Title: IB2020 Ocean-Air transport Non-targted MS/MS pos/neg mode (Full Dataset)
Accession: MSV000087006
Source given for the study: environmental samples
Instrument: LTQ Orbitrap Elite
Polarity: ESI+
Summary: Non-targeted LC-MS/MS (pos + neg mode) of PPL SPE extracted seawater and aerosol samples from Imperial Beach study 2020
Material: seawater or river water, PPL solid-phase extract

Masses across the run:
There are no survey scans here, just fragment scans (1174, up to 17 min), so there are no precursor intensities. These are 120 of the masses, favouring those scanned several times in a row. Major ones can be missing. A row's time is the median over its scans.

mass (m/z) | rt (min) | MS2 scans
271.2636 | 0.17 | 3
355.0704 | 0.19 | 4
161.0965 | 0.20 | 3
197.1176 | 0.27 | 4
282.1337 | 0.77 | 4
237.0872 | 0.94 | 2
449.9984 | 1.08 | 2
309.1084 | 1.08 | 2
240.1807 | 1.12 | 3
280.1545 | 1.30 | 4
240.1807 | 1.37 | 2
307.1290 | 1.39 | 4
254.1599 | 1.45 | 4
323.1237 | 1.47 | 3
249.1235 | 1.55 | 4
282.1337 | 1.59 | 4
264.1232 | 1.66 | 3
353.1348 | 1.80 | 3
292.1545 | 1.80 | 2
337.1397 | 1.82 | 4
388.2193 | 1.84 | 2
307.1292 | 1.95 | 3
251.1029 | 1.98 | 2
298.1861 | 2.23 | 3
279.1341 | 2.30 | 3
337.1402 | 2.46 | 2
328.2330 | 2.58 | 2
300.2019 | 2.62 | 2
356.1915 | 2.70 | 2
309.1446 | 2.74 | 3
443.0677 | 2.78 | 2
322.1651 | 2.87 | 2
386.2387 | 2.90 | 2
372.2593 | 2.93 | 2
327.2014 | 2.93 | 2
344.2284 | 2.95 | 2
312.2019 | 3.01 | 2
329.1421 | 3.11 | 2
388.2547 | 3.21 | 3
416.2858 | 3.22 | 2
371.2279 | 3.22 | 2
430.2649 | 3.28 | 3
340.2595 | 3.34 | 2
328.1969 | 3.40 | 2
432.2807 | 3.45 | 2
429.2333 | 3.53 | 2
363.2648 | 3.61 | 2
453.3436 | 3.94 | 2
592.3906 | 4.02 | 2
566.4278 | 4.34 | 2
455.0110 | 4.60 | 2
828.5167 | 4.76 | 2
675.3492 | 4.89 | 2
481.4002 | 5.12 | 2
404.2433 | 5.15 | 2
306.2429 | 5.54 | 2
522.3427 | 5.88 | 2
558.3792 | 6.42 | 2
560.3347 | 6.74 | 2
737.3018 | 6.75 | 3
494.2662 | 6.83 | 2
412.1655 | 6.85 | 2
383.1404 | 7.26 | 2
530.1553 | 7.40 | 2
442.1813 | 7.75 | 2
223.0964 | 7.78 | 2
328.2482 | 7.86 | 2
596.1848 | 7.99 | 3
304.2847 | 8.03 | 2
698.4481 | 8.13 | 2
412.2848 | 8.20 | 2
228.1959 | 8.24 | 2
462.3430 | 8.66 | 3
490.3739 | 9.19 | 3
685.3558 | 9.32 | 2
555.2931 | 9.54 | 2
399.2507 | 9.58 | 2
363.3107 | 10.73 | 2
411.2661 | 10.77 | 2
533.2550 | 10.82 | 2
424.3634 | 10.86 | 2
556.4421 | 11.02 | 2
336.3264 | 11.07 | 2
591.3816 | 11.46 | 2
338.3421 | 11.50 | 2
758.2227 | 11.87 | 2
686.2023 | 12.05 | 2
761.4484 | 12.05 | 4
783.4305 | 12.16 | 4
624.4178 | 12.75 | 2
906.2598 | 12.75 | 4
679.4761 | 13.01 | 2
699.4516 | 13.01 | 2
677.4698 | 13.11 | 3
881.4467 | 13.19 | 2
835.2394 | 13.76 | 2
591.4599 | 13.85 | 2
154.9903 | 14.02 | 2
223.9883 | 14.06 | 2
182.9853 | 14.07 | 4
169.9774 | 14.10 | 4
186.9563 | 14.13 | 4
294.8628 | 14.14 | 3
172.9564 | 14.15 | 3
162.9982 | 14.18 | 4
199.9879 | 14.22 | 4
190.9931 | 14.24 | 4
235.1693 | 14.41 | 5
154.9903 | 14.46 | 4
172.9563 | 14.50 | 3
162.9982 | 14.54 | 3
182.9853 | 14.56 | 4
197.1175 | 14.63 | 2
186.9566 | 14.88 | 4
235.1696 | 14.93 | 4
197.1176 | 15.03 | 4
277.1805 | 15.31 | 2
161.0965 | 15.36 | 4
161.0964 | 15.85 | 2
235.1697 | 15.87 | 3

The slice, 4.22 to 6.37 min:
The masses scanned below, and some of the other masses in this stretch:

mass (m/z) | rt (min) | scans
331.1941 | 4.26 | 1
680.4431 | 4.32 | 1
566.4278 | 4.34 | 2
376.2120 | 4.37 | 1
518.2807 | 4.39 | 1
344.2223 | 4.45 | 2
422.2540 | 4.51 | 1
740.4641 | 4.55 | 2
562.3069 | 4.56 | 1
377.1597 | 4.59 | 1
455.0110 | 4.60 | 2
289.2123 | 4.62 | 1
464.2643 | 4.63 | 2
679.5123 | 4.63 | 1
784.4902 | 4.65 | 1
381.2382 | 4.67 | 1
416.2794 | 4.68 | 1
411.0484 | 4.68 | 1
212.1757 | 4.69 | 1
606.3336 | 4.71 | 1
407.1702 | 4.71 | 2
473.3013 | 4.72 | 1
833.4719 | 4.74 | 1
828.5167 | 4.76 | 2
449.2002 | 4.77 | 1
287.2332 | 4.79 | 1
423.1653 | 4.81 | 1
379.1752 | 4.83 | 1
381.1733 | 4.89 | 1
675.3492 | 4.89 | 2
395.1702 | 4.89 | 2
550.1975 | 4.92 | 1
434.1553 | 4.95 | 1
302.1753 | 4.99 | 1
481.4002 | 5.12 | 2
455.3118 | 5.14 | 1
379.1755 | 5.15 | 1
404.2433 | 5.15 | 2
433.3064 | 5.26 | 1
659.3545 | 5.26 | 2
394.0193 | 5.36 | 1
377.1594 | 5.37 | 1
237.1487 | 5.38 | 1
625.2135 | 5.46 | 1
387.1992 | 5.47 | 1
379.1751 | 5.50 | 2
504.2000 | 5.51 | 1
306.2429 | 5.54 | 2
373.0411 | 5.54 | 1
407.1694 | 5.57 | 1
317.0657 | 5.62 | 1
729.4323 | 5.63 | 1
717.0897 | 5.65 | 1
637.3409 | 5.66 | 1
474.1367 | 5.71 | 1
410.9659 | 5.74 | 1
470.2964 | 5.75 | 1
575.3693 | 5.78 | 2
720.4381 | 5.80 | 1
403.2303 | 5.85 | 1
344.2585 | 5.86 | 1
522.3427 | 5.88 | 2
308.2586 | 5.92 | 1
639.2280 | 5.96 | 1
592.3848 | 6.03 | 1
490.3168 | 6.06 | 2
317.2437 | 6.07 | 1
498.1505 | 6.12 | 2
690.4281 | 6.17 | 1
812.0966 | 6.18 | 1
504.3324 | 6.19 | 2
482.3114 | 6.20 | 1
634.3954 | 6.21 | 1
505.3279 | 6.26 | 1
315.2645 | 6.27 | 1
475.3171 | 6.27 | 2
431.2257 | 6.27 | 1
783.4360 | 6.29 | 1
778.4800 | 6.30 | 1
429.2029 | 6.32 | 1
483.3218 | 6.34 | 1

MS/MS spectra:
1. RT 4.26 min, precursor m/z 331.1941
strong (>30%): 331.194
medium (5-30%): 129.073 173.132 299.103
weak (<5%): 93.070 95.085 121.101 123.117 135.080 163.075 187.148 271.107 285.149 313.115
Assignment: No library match. No formula scored well. Fragments with one fitting formula: 173.132 C13H17+, 123.117 C9H15+, 121.101 C9H13+, 95.085 C7H11+, 93.070 C7H9+.

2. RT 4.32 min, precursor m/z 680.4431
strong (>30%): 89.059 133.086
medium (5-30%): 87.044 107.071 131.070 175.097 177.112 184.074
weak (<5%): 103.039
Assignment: Ion C30H66NO15+, likely [M+NH4]+ of C30H62O15; structure open. Likely class: Organooxygen compounds.
Peak formulas, by exact mass:
87.044 C4H7O2+
89.059 C4H9O2+
103.039 C4H7O3+
107.071 C4H11O3+
131.070 C6H11O3+
133.086 C6H13O3+
175.097 C8H15O4+
177.112 C8H17O4+
Chance of each structure for C30H62O15 [M+NH4]+:
43% CCOCCOCCOCCOCCOCCOCCOCCOCCOCCOCCOCCOCCOCCOCCO
17% OCCOCCOCCOCCOCCOCCOCCCCOCCOCCOCCOCCOCCOCCOCCO
40% other

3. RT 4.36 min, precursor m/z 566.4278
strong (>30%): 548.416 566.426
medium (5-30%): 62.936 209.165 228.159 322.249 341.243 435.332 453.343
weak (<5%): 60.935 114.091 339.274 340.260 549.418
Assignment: Ion C30H56N5O5+, likely [M+H]+ of C30H55N5O5; structure open.
Peak formulas, by exact mass:
114.091 C6H12NO+
209.165 C12H21N2O+
228.159 C12H22NO3+
322.249 C18H32N3O2+
339.274 C18H35N4O2+
341.243 C18H33N2O4+
435.332 C24H43N4O3+
453.343 C24H45N4O4+
548.416 C30H54N5O4+ (loss of H2O)
566.426 C30H56N5O5+ (precursor)
Chance of each structure for C30H55N5O5 [M+H]+:
45% O=C1CCCCCNC(=O)CCCCCNC(=O)CCCCCNC(=O)CCCCCNC(=O)CCCCCN1
55% other

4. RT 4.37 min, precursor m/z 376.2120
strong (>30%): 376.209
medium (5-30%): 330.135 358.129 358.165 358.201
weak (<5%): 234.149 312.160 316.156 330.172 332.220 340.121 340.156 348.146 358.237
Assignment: Reads as metal adduct ion.

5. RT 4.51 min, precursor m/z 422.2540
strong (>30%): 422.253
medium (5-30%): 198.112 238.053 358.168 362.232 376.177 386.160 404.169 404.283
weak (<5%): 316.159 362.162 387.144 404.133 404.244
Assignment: Best ion formula, uncertain: C23H36NO6+.

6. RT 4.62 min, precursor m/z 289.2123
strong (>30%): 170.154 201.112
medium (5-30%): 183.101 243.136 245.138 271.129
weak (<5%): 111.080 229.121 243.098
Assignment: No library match. Candidate ion formulas, none certain: C14H29N2O4+, score 0.40. Fragments with one fitting formula: 170.154 C10H20NO+.

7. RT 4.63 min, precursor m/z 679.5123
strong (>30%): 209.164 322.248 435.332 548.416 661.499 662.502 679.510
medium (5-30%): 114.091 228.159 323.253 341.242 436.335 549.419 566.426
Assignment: Best ion formula, uncertain: C36H67N6O6+.
Peak formulas, by exact mass:
114.091 C6H12NO+
209.164 C12H21N2O+
228.159 C12H22NO3+
322.248 C18H32N3O2+
341.242 C18H33N2O4+
435.332 C24H43N4O3+
548.416 C30H54N5O4+
566.426 C30H56N5O5+
661.499 C36H65N6O5+ (loss of H2O)
679.510 C36H67N6O6+ (precursor)

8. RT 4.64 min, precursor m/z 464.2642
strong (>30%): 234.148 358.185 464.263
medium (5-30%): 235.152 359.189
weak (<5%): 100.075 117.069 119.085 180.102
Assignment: Best ion formula, uncertain: C25H38NO7+.
Peak formulas, by exact mass:
100.075 C5H10NO+
180.102 C10H14NO2+
234.148 C14H20NO2+
358.185 C17H28NO7+
464.263 C25H38NO7+ (precursor)

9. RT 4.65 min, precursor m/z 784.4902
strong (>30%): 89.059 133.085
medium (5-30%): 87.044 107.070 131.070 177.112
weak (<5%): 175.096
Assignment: [M+NH4]+ of C34H70O18, probably HO-PEG17-OH, OCCOCCOCCOCCOCCOCCOCCOCCOCCOCCOCCOCCOCCOCCOCCOCCOCCO. Likely class: Organooxygen compounds.
Peak formulas, by exact mass:
87.044 C4H7O2+
89.059 C4H9O2+ from *CCOCCO
107.070 C4H11O3+ from *OCCOCCO
131.070 C6H11O3+
133.085 C6H13O3+ from *CCOCCOCCO
175.096 C8H15O4+
177.112 C8H17O4+ from *CCOCCOCCOCCO
Chance of each structure for C34H70O18 [M+NH4]+:
87% HO-PEG17-OH, OCCOCCOCCOCCOCCOCCOCCOCCOCCOCCOCCOCCOCCOCCOCCOCCOCCO
13% other

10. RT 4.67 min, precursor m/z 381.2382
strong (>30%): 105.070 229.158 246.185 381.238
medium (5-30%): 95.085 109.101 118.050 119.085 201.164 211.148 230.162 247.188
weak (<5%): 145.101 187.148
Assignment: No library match. Candidate ion formulas, none certain: C20H33N2O5+, score 0.49. Fragments with one fitting formula: 145.101 C11H13+, 119.085 C9H11+, 118.050 C4H8NO3+, 109.101 C8H13+, 105.070 C8H9+, 95.085 C7H11+.

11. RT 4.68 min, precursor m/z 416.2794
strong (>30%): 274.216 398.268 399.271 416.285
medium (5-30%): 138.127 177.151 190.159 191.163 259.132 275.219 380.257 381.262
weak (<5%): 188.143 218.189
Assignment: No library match. No formula scored well. Neutral losses: H2O to 398.268, 2 H2O to 380.257. Fragments with one fitting formula: 138.127 C9H16N+.

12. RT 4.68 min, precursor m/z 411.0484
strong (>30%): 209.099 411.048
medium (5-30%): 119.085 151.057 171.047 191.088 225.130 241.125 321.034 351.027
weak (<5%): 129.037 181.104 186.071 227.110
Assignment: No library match. Candidate ion formulas, none certain: C16H20BrN4O2S+, score 0.61; C18H20O5PS2+, score 0.34. The first would be C16H19BrN4O2S as [M+H]+. Under C16H20BrN4O2S+: peaks explained: 351.027 C14H16BrN4S+, 321.034 C13H14BrN4O+, 227.110 C12H19O2S+, 209.099 C12H17OS+, 191.088 C12H15S+, 181.104 C11H17S+, 171.047 C8H11O2S+, 151.057 C9H11S+, 129.037 C6H9OS+, 119.085 C9H11+. Neutral losses: C2H4O2 to 351.027.

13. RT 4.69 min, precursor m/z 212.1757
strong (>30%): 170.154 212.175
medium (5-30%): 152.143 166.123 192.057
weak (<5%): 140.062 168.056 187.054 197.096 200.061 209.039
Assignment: Best ion formula, uncertain: C11H22N3O+.
Peak formulas, by exact mass:
152.143 C10H18N+ (loss of CH4N2O)
166.123 C10H16NO+ (loss of CH6N2)
170.154 C10H20NO+ (loss of CH2N2)
212.175 C11H22N3O+ (precursor)

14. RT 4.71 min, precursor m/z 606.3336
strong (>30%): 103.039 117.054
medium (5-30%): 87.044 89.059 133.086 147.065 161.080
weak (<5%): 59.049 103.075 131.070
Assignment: [M+NH4]+ of C25H48O15, probably COC(=O)COCCOCCOCCOCCOCCOCCOCCOCCOCCOCCOCC(=O)O. Likely class: Carboxylic acids and derivatives.
Peak formulas, by exact mass:
87.044 C4H7O2+
89.059 C4H9O2+
103.039 C4H7O3+
117.054 C5H9O3+ from *CCOCC(=O)OC
133.086 C6H13O3+
147.065 C6H11O4+
161.080 C7H13O4+ from *CCOCCOCC(=O)OC
Chance of each structure for C25H48O15 [M+NH4]+:
71% COC(=O)COCCOCCOCCOCCOCCOCCOCCOCCOCCOCCOCC(=O)O
29% other

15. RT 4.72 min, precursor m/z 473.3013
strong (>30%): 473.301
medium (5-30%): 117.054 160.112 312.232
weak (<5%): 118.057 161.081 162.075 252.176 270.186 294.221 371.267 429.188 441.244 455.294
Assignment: Ion C27H41N2O5+, likely [M+H]+ of C27H40N2O5; structure open.
Peak formulas, by exact mass:
117.054 C5H9O3+
160.112 C11H14N+
161.081 C7H13O4+
294.221 C21H28N+
312.232 C21H30NO+
371.267 C23H35N2O2+
473.301 C27H41N2O5+ (precursor)
Chance of each structure for C27H40N2O5 [M+H]+:
10% CC(=O)C1CCC2C3CCC4=CC(=NOCC(=O)NCCCC(=O)O)CCC4(C)C3CCC12C (in silico)
5% COC(=O)C(C)NC(=O)CON=C1C=C2CCC3C(CCC4(C)C(C(C)=O)CCC34)C2(C)CC1 (in silico)
4% CC(=O)C1CCC2C3CCC4=CC(=NOC(=O)C(NC(=O)O)C(C)C)CCC4(C)C3CCC12C
81% other

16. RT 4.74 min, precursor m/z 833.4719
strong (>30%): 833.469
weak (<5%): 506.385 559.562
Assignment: Best ion formula, uncertain: C36H74NaO19+. This ion alone may not settle the call.

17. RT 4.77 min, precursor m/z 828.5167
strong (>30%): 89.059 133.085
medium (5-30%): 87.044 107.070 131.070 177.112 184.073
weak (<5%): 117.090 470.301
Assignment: Tentatively OCCOCCOCCOCCOCCOCCOCCOCCOCCOCCOCCOCCOCCOCCOCCOCCOCCOCCO (C36H74O19, [M+NH4]+). Likely class: Organooxygen compounds.
Peak formulas, by exact mass:
87.044 C4H7O2+
89.059 C4H9O2+
107.070 C4H11O3+
117.090 C6H13O2+
131.070 C6H11O3+
133.085 C6H13O3+
177.112 C8H17O4+
Chance of each structure for C36H74O19 [M+NH4]+:
69% OCCOCCOCCOCCOCCOCCOCCOCCOCCOCCOCCOCCOCCOCCOCCOCCOCCOCCO
31% other

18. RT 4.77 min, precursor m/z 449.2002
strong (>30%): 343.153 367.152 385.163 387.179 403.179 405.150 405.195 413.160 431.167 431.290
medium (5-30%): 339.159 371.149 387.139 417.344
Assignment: Best ion formula, uncertain: C18H34NaO11+. This ion alone may not settle the call.

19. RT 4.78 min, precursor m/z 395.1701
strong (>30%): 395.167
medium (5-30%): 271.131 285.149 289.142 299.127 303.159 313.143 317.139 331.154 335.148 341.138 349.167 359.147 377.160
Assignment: Ion C20H27O8+, likely [M+H]+ of C20H26O8; structure open.
Peak formulas, by exact mass:
271.131 C17H19O3+
285.149 C18H21O3+
289.142 C17H21O4+
299.127 C18H19O4+
303.159 C18H23O4+ (loss of C2H4O4)
313.143 C19H21O4+
331.154 C19H23O5+ (loss of CH2O2 + H2O)
335.148 C18H23O6+ (loss of C2H4O2)
341.138 C20H21O5+ (loss of 3 H2O)
359.147 C20H23O6+ (loss of 2 H2O)
395.167 C20H27O8+ (precursor)

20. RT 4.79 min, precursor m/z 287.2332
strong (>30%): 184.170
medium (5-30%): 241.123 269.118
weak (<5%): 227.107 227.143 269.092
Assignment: Best ion formula, uncertain: C15H31N2O3+. This scan alone may not settle the call.
Peak formulas, by exact mass:
184.170 C11H22NO+

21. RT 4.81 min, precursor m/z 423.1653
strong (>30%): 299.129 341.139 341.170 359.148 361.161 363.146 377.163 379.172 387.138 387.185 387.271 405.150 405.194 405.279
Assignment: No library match. No formula scored well. Neutral losses: CH2O2 + H2O to 359.148.

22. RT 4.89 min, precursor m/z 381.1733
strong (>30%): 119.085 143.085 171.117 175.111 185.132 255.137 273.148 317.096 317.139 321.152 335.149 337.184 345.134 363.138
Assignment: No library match. No formula scored well. Neutral losses: C2H4O2 to 321.152. Fragments with one fitting formula: 171.117 C13H15+, 143.085 C11H11+, 119.085 C9H11+.

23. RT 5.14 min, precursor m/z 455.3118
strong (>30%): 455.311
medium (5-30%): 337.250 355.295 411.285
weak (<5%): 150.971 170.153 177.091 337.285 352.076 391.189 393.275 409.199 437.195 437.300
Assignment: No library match. No formula scored well. Fragments with one fitting formula: 170.153 C10H20NO+.

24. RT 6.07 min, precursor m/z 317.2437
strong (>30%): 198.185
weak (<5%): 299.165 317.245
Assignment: Tentatively 2-[2-(decanoylamino)ethyl-(2-hydroxyethyl)amino]acetic acid, CCCCCCCCCC(=O)NCCN(CCO)CC(=O)O (C16H32N2O4, [M+H]+). Likely class: Carboxylic acids and derivatives.
Peak formulas, by exact mass:
198.185 C12H24NO+
317.245 C16H33N2O4+ (precursor)
Chance of each structure for C16H32N2O4 [M+H]+:
57% 2-[2-(decanoylamino)ethyl-(2-hydroxyethyl)amino]acetic acid, CCCCCCCCCC(=O)NCCN(CCO)CC(=O)O
43% other

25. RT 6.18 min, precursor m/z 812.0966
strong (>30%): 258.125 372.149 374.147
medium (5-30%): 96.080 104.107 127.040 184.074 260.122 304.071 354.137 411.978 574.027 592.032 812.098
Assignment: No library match. No formula scored well. Fragments with one fitting formula: 104.107 C5H14NO+, 96.080 C6H10N+.

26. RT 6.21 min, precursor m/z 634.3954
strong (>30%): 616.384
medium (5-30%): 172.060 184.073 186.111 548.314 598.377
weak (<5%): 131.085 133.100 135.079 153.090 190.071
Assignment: Ion C35H56NO9+, likely [M+H]+ of C35H55NO9; structure open.
Peak formulas, by exact mass:
133.100 C10H13+
172.060 C7H10NO4+
186.111 C9H16NO3+
190.071 C7H12NO5+
616.384 C35H54NO8+ (loss of H2O)

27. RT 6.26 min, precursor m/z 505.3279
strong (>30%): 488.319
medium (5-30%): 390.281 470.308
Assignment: Best ion formula, uncertain: C28H45N2O6+. This scan alone may not settle the call. Much of the strong signal is not assigned to this ion.

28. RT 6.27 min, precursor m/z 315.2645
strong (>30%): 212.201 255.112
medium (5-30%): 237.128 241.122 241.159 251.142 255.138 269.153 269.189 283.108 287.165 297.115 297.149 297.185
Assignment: Best ion formula, uncertain: C17H35N2O3+. This scan alone may not settle the call.

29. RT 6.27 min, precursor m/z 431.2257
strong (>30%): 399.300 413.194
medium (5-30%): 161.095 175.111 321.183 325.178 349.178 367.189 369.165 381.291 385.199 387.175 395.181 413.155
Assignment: Best ion formula, uncertain: C19H36NaO9+. This ion alone may not settle the call.

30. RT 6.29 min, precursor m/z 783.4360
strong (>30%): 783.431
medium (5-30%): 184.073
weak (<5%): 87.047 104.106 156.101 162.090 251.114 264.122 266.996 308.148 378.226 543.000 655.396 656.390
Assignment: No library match. No formula scored well. Fragments with one fitting formula: 104.106 C5H14NO+.

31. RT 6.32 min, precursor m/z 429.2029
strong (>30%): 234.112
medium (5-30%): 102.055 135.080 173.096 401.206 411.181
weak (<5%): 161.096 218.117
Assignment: Ion C23H29N2O6+, likely [M+H]+ of C23H28N2O6; structure open.
Peak formulas, by exact mass:
102.055 C4H8NO2+
135.080 C9H11O+
173.096 C12H13O+
234.112 C13H16NO3+
401.206 C22H29N2O5+ (loss of CO)
Chance of each structure for C23H28N2O6 [M+H]+:
15% CC(C)(c1ccc(OCC(O)CNC=O)cc1)c1ccc(OCC2CNC(=O)O2)cc1 (in silico)
85% other

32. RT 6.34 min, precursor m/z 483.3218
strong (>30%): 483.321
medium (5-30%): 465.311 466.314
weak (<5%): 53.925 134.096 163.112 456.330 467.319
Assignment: Best ion formula, uncertain: C29H43N2O4+.

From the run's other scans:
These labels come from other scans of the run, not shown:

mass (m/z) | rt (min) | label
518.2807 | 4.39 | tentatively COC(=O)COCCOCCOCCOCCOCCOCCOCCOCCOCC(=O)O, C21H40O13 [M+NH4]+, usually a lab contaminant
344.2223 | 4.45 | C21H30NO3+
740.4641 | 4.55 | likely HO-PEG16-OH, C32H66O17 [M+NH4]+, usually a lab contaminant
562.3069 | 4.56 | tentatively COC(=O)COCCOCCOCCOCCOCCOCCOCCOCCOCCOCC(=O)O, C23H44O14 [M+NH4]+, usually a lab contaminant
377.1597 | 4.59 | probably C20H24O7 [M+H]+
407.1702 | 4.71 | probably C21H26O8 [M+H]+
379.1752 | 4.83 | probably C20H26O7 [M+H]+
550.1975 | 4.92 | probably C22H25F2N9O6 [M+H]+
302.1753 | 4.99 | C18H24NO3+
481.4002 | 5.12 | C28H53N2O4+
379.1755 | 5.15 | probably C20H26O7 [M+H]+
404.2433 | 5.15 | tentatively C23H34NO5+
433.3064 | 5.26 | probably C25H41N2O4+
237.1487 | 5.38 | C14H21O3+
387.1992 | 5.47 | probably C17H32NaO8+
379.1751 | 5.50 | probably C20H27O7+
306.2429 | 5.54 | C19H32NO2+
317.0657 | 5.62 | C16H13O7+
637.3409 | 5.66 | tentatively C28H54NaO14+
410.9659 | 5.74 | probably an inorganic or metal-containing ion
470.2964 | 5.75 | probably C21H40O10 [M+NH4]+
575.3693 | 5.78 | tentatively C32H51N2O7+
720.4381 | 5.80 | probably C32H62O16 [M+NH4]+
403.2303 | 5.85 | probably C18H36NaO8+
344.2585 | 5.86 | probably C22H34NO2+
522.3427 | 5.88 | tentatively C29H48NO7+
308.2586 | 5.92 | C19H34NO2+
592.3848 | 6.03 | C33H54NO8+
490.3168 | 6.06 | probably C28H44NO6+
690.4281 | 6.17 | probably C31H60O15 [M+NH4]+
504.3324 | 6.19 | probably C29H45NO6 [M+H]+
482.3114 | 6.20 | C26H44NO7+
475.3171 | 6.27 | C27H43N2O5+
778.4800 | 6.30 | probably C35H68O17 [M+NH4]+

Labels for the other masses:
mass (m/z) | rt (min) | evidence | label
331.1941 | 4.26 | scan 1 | unlabelled
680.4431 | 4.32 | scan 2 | probably C30H62O15 [M+NH4]+, in a PEG-type series, so probably a contaminant
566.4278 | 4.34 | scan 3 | probably C30H55N5O5 [M+H]+
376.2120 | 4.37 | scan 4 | probably a metal adduct ion
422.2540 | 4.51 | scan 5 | tentatively C23H36NO6+
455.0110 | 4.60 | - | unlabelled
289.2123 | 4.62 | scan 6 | unlabelled
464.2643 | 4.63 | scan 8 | tentatively C25H38NO7+
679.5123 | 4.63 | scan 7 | tentatively C36H67N6O6+
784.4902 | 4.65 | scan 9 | likely HO-PEG17-OH, C34H70O18 [M+NH4]+, usually a lab contaminant
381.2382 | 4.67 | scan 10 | unlabelled
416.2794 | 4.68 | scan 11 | unlabelled
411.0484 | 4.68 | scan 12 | unlabelled
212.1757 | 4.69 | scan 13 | tentatively C11H22N3O+
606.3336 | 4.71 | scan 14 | likely COC(=O)COCCOCCOCCOCCOCCOCCOCCOCCOCCOCCOCC(=O)O, C25H48O15 [M+NH4]+, usually a lab contaminant
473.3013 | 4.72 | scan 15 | probably C27H40N2O5 [M+H]+
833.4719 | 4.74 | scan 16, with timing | probably [M+Na]+ of the molecule that gives 828.5167 (C36H74O19), usually a lab contaminant
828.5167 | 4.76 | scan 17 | tentatively OCCOCCOCCOCCOCCOCCOCCOCCOCCOCCOCCOCCOCCOCCOCCOCCOCCOCCO, C36H74O19 [M+NH4]+, usually a lab contaminant
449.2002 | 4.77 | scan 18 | tentatively C18H34NaO11+
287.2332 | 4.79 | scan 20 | tentatively C15H31N2O3+
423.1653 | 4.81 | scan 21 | unlabelled
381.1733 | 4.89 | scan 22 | unlabelled
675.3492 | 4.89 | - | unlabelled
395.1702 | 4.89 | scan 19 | probably C20H26O8 [M+H]+
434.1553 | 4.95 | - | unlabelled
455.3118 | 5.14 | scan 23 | unlabelled
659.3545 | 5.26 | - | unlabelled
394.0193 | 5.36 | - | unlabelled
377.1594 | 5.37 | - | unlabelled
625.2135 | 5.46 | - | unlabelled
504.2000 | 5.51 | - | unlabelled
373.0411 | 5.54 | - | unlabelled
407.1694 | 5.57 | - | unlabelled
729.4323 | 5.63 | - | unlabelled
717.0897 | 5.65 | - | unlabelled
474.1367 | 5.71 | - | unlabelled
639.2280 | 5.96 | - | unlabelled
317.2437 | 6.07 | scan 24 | tentatively 2-[2-(decanoylamino)ethyl-(2-hydroxyethyl)amino]acetic acid, C16H32N2O4 [M+H]+, usually a lab contaminant
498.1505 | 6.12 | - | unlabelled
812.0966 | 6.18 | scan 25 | unlabelled
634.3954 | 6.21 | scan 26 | probably C35H55NO9 [M+H]+
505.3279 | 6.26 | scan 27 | tentatively C28H45N2O6+ (the spectrum may be mixed)
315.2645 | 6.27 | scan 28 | tentatively C17H35N2O3+
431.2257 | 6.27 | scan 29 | tentatively C19H36NaO9+
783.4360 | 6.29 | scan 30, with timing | probably [M+Na]+ of the molecule that gives 778.4800 (C35H68O17)
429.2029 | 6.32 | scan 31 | probably C23H28N2O6 [M+H]+
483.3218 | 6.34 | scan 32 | tentatively C29H43N2O4+

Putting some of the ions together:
- At 4.76 min, 2 masses probably come from one molecule, tentatively OCCOCCOCCOCCOCCOCCOCCOCCOCCOCCOCCOCCOCCOCCOCCOCCOCCOCCO (C36H74O19), usually a lab contaminant: 828.5167 [M+NH4]+ and 833.4719 [M+Na]+.
- At 6.30 min, 2 masses probably come from one molecule, C35H68O17: 778.4800 [M+NH4]+ and 783.4360 [M+Na]+.